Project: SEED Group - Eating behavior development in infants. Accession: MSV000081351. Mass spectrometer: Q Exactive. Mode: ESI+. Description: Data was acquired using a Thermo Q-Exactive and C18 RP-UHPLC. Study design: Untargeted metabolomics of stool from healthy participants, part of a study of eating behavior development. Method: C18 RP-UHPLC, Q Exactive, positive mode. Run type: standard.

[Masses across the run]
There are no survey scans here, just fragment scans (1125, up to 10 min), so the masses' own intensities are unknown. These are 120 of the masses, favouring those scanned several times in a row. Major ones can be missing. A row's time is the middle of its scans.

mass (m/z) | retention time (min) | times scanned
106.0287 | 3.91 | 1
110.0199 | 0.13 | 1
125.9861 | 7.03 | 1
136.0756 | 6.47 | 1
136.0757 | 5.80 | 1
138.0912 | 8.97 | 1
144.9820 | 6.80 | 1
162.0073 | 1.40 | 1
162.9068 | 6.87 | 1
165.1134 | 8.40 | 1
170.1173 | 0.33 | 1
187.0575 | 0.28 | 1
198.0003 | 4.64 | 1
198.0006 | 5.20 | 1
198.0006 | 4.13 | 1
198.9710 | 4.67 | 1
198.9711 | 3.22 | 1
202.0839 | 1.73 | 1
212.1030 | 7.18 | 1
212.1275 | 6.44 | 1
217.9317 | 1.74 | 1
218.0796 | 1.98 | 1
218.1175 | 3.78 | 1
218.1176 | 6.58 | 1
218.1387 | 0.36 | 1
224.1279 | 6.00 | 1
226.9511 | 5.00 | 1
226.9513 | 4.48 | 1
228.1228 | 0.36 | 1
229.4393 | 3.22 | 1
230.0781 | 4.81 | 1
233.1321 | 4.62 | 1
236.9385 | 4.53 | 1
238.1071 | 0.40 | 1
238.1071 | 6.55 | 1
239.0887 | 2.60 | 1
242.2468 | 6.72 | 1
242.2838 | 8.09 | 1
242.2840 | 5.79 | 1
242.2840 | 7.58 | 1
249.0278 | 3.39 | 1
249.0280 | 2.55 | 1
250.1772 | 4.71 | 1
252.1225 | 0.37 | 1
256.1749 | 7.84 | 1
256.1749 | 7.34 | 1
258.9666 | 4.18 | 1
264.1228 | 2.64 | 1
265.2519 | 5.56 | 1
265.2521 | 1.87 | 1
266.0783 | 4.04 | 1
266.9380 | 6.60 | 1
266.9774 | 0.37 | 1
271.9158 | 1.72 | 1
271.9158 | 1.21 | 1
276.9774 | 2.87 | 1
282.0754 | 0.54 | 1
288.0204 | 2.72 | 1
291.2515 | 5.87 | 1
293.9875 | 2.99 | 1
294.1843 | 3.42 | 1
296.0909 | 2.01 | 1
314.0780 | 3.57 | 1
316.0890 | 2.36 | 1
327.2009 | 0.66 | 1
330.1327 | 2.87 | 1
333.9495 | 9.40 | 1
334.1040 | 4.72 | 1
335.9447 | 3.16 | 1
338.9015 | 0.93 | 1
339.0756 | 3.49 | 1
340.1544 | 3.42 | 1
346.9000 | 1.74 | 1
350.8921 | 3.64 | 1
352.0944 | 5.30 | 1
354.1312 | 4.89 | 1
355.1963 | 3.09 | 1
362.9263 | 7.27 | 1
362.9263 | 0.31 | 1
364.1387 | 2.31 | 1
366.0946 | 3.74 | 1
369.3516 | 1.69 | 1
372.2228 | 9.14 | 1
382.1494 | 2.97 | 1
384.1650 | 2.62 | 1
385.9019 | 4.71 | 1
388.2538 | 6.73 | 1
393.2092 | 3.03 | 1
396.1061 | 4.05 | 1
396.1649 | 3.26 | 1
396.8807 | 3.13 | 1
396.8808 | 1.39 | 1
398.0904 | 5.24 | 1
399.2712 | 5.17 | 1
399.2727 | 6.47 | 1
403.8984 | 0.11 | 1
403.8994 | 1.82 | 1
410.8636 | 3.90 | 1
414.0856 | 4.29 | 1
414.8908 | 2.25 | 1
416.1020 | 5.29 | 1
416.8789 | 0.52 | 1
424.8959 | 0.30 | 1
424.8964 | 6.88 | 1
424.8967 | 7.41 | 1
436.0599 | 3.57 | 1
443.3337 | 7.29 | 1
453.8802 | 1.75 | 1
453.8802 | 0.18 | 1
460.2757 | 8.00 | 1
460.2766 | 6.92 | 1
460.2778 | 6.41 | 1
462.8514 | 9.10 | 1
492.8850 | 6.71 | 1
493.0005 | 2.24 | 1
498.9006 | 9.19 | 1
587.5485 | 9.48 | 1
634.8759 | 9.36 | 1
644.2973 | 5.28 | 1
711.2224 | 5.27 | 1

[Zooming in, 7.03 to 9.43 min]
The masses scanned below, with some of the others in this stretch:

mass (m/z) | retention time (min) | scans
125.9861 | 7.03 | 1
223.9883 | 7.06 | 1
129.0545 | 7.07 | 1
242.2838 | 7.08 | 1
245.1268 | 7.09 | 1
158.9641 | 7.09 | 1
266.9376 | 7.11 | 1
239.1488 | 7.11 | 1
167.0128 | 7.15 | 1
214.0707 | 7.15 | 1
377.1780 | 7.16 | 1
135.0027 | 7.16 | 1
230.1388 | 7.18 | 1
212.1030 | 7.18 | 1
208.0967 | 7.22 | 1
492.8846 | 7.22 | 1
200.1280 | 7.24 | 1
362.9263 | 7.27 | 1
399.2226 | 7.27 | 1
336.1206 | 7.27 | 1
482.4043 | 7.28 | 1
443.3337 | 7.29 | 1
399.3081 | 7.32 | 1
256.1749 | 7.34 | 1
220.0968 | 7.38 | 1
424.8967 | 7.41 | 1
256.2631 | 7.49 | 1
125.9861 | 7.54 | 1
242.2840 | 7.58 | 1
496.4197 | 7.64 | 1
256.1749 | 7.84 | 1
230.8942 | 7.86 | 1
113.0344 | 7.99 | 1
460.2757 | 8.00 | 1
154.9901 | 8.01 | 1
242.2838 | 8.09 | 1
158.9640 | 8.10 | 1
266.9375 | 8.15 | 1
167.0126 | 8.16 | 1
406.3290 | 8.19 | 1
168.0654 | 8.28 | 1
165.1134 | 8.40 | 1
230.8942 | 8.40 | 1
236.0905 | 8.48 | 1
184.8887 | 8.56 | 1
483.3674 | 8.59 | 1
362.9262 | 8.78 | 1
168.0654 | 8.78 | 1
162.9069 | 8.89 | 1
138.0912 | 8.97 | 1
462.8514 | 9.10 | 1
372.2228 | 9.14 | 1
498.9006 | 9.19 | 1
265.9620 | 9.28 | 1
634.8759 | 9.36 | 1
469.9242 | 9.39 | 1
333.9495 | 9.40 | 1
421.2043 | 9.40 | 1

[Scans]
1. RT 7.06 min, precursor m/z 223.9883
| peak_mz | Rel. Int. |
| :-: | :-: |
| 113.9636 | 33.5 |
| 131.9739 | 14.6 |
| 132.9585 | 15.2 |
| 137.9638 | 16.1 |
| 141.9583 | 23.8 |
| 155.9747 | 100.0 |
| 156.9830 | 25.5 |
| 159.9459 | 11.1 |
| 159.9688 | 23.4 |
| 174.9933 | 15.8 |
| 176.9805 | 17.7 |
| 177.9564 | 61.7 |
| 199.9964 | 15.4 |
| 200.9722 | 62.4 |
Likely inorganic or metal-containing ion.

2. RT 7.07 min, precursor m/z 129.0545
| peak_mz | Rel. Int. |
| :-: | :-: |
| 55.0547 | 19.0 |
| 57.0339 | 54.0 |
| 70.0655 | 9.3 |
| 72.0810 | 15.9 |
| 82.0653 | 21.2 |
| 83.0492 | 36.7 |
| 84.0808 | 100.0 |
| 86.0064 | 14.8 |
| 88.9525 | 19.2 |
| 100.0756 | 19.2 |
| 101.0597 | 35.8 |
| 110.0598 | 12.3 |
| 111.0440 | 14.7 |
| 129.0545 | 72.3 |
Neutral losses: H2O to 111.0440, CO to 101.0597, CH2O2 to 83.0492, C2H2O3 to 55.0547. Small ions: 83.0492 C5H7O+, 57.0339 C3H5O+, 55.0547 C4H7+. No confident formula. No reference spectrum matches.

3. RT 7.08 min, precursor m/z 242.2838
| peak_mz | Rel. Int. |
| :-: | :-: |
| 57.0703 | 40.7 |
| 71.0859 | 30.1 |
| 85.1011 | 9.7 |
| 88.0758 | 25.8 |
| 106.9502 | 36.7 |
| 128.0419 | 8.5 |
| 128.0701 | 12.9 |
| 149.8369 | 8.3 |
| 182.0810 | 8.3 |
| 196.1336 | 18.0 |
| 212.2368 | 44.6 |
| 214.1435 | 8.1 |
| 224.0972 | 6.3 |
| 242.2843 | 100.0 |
Composition C16H36N+; not identified further.

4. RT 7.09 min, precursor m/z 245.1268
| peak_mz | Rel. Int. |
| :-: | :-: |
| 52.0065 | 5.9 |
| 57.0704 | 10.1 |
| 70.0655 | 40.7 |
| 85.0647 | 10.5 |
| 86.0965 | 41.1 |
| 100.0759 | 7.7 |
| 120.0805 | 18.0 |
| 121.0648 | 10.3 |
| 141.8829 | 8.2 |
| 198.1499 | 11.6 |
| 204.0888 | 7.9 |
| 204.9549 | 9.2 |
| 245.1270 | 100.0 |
[M+H]+ of C14H16N2O2; a weak lead is cyclo(L-Phe-D-Pro), O=C1NC(Cc2ccccc2)C(=O)N2CCCC12 or something close to it. Class: Carboxylic acids and derivatives.
Fragment ions: 245.1270 precursor; 204.0888 C11H12N2O2+•; 121.0648 C8H9O+; 120.0805 C8H10N+; 100.0759 C5H10NO+; 86.0965 C5H12N+; 85.0647 C5H9O+; 70.0655 C4H8N+; 57.0704 C4H9+; 52.0065 C2N2+•

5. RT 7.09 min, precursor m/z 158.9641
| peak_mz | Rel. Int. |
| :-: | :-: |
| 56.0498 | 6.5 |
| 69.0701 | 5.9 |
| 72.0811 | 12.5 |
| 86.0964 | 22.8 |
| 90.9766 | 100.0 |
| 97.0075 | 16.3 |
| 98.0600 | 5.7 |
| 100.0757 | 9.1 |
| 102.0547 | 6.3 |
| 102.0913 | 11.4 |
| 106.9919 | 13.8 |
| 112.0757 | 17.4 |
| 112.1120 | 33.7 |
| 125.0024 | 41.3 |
No confident formula. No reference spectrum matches.

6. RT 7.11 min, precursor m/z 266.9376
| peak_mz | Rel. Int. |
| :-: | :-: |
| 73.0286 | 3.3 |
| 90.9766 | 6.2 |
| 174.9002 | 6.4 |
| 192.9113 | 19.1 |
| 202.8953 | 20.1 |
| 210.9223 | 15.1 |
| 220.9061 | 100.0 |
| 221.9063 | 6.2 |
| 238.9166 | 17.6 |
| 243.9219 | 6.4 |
Likely inorganic or metal-containing ion.

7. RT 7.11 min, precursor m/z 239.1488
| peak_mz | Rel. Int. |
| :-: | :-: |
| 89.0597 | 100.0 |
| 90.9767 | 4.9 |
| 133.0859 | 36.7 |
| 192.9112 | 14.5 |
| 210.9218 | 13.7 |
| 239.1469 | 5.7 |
[M+H]+ of C10H22O6, probably pentaethylene glycol, OCCOCCOCCOCCOCCO. Class: Organooxygen compounds.
Chance of each structure for C10H22O6 [M+H]+: pentaethylene glycol, OCCOCCOCCOCCOCCO: 86%; none of these: 14%
Fragment ions: 239.1469 precursor; 133.0859 C6H13O3+ (piece *CCOCCOCCO); 89.0597 C4H9O2+ (piece *CCOCCO)

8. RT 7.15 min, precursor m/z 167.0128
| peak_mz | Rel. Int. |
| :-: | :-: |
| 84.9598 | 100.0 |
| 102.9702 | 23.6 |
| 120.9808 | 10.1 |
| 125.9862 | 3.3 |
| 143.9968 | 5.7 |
Likely inorganic or metal-containing ion.

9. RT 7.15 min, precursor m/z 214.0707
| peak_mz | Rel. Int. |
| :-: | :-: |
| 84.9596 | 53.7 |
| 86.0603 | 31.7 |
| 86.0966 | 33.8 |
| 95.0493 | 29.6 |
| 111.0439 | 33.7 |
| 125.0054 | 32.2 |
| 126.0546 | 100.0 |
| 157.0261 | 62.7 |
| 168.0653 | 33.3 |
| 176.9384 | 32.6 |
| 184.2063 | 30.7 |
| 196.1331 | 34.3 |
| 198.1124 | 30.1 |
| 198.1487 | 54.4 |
C9H12NO5+; most likely C9H11NO5 as [M+H]+. No structure assigned.

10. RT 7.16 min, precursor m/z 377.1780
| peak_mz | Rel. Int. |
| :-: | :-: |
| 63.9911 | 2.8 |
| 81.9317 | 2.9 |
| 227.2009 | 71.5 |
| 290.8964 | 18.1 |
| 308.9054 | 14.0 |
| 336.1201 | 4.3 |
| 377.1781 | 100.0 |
Tentative composition C15H30NaO9+. This ion alone may not settle the call.

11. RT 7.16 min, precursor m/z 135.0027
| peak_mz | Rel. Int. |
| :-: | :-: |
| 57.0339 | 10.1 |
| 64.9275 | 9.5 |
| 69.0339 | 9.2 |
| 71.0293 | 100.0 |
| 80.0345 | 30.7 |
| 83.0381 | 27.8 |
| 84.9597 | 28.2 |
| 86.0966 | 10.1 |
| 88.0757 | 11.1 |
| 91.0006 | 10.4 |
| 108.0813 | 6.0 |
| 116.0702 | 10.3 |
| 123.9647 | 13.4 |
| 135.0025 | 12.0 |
No confident formula. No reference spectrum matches.

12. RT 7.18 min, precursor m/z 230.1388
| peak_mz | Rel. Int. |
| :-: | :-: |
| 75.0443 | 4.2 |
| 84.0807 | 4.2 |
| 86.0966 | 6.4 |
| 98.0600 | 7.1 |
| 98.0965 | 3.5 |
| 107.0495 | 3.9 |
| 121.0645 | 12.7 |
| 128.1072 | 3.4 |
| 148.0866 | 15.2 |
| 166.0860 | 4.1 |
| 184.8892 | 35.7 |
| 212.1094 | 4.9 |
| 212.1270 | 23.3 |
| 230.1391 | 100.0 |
Tentative composition C11H20NO4+. This scan alone may not settle the call.
Fragment ions: 230.1391 precursor; 212.1270 C11H18NO3+ (loss of H2O); 166.0860 C9H12NO2+; 128.1072 C7H14NO+; 121.0645 C8H9O+; 107.0495 C7H7O+; 98.0965 C6H12N+; 98.0600 C5H8NO+; 86.0966 C5H12N+; 84.0807 C5H10N+; 75.0443 C3H7O2+

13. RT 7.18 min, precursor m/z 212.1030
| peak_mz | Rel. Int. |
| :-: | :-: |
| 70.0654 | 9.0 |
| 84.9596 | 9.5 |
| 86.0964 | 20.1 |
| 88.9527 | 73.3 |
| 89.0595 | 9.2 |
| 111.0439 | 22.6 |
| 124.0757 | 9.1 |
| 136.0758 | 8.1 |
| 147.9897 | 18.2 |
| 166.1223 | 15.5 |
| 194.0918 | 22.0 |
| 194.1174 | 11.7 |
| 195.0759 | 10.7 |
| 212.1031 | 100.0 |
Tentative composition C9H14N3O3+. This spectrum alone may not be enough to confirm it.

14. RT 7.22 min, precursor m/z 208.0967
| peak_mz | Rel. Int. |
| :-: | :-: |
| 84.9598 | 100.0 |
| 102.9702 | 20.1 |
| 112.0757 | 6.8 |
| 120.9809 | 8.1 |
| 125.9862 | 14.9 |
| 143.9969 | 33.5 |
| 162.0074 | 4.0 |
Probably not a sample metabolite as such: calcium adduct ion, CaC5H18N3O3+.

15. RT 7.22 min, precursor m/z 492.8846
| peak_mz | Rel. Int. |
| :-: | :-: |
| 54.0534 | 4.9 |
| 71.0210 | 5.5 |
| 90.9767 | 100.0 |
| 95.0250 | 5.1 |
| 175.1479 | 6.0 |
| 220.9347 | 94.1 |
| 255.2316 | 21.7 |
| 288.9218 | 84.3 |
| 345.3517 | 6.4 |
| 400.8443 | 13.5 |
Likely inorganic or metal-containing ion.

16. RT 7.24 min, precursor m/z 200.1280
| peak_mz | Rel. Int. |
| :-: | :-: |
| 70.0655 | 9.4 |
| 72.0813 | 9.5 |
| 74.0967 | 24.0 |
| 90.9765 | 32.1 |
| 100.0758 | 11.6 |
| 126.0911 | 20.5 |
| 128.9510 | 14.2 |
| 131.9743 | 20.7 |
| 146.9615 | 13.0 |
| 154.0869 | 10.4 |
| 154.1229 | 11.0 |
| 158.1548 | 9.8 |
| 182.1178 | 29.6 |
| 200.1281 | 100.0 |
Composition C10H18NO3+; not identified further.
Fragment ions: 200.1281 precursor; 182.1178 C10H16NO2+ (loss of H2O); 154.1229 C9H16NO+ (loss of CH2O2); 154.0869 C8H12NO2+ (loss of C2H6O); 126.0911 C7H12NO+ (loss of C3H6O2); 100.0758 C5H10NO+; 74.0967 C4H12N+; 72.0813 C4H10N+; 70.0655 C4H8N+

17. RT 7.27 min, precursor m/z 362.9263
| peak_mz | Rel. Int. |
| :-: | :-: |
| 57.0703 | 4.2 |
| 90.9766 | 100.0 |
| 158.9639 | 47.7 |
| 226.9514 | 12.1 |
Likely salt cluster ion.

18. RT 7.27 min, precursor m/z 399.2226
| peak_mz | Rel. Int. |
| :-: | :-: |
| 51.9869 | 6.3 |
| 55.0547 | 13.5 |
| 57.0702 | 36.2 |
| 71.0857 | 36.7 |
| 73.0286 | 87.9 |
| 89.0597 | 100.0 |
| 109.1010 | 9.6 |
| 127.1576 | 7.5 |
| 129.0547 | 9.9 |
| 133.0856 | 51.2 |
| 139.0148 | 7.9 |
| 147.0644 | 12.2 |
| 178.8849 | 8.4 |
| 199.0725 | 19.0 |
Tentative composition C17H35O10+.
Chance of each structure for C17H34O10 [M+H]+: O=C(O)CCOCCOCCOCCOCCOCCOCCOCCO: 36%; none of these: 64%
Fragment ions: 147.0644 C6H11O4+; 133.0856 C6H13O3+; 129.0547 C6H9O3+; 109.1010 C8H13+; 89.0597 C4H9O2+; 73.0286 C3H5O2+; 71.0857 C5H11+; 57.0702 C4H9+; 55.0547 C4H7+

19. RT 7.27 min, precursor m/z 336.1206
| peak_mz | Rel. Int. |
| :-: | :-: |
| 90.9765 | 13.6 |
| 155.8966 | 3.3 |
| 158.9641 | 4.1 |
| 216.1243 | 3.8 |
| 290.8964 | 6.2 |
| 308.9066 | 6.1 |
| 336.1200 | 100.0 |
Composition C18H19NNaO4+; not identified further. This ion alone may not settle the call.

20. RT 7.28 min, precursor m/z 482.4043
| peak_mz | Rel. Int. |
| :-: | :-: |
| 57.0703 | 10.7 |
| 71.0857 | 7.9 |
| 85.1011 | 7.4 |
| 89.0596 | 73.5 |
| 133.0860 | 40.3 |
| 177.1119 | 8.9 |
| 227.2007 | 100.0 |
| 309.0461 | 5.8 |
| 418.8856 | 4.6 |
[M+NH4]+ of C25H52O7; a weak lead is CCCCCCCCCCCCCOCCOCCOCCOCCOCCOCCO or something close to it. Class: Organooxygen compounds.
Chance of each structure for C25H52O7 [M+NH4]+: CCCCCCCCCCCCCOCCOCCOCCOCCOCCOCCO: 44%; CC(C)CCCCCCCCCCOCCOCCOCCOCCOCCOCCO: 4%; none of these: 52%
Fragment ions: 227.2007 C14H27O2+; 85.1011 C6H13+; 71.0857 C5H11+; 57.0703 C4H9+

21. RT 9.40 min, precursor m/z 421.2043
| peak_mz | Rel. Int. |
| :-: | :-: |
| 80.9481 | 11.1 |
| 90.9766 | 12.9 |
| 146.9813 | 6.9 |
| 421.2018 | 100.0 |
Tentative composition C17H34NaO10+. This ion alone may not settle the call.

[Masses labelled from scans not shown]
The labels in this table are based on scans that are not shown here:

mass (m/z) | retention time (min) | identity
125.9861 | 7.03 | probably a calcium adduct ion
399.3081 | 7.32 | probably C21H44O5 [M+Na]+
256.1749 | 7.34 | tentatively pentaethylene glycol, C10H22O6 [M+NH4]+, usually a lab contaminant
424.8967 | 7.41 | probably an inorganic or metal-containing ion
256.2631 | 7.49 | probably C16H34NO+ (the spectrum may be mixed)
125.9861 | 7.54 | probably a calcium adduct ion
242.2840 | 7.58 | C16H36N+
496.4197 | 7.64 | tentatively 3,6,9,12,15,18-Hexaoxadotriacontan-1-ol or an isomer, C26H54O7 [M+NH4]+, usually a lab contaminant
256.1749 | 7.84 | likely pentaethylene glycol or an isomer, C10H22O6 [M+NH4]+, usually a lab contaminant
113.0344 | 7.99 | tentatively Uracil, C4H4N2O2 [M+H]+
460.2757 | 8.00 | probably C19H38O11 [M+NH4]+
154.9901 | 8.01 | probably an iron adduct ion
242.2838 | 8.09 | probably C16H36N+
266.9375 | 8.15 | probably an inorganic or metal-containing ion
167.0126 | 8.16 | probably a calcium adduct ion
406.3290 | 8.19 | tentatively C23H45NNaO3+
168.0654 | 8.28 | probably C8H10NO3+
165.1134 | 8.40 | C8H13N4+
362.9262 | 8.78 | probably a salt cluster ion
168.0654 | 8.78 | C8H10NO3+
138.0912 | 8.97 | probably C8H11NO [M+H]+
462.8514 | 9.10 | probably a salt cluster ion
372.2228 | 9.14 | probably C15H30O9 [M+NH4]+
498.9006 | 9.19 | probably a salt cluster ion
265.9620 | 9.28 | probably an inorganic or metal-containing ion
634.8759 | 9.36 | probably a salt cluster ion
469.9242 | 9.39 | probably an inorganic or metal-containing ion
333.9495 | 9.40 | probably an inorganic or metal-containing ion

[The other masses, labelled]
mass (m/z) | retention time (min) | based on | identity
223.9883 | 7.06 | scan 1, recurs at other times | probably an inorganic or metal-containing ion (perhaps background, or a peak's tail)
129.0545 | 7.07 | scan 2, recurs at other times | unknown (perhaps background, or a peak's tail)
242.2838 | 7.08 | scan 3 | probably C16H36N+
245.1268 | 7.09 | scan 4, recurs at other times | tentatively cyclo(L-Phe-D-Pro) or an isomer, C14H16N2O2 [M+H]+ (perhaps background, or a peak's tail)
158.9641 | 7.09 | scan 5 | unknown
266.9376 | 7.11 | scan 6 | probably an inorganic or metal-containing ion
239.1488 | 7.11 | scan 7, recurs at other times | likely pentaethylene glycol, C10H22O6 [M+H]+, usually a lab contaminant (perhaps background, or a peak's tail)
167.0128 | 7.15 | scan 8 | probably an inorganic or metal-containing ion
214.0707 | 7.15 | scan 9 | probably C9H11NO5 [M+H]+
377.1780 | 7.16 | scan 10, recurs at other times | tentatively C15H30NaO9+ (perhaps background, or a peak's tail)
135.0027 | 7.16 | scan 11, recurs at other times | unknown (perhaps background, or a peak's tail)
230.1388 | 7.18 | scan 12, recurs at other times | tentatively C11H20NO4+ (perhaps background, or a peak's tail)
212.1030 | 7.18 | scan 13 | tentatively C9H14N3O3+
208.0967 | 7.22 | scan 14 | probably a calcium adduct ion
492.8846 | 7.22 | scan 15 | probably an inorganic or metal-containing ion
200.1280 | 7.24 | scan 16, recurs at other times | C10H18NO3+ (perhaps background, or a peak's tail)
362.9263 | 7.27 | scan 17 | probably a salt cluster ion
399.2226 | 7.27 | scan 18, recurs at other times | tentatively C17H35O10+ (perhaps background, or a peak's tail)
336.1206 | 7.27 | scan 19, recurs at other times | probably C18H19NNaO4+ (perhaps background, or a peak's tail)
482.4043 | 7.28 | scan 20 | tentatively CCCCCCCCCCCCCOCCOCCOCCOCCOCCOCCO or an isomer, C25H52O7 [M+NH4]+, usually a lab contaminant
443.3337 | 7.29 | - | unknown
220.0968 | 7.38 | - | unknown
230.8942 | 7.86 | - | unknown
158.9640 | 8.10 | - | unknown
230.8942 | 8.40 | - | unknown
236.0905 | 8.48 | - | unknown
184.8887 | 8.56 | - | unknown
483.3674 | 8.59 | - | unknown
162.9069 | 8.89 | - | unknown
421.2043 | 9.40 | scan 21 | tentatively C17H34NaO10+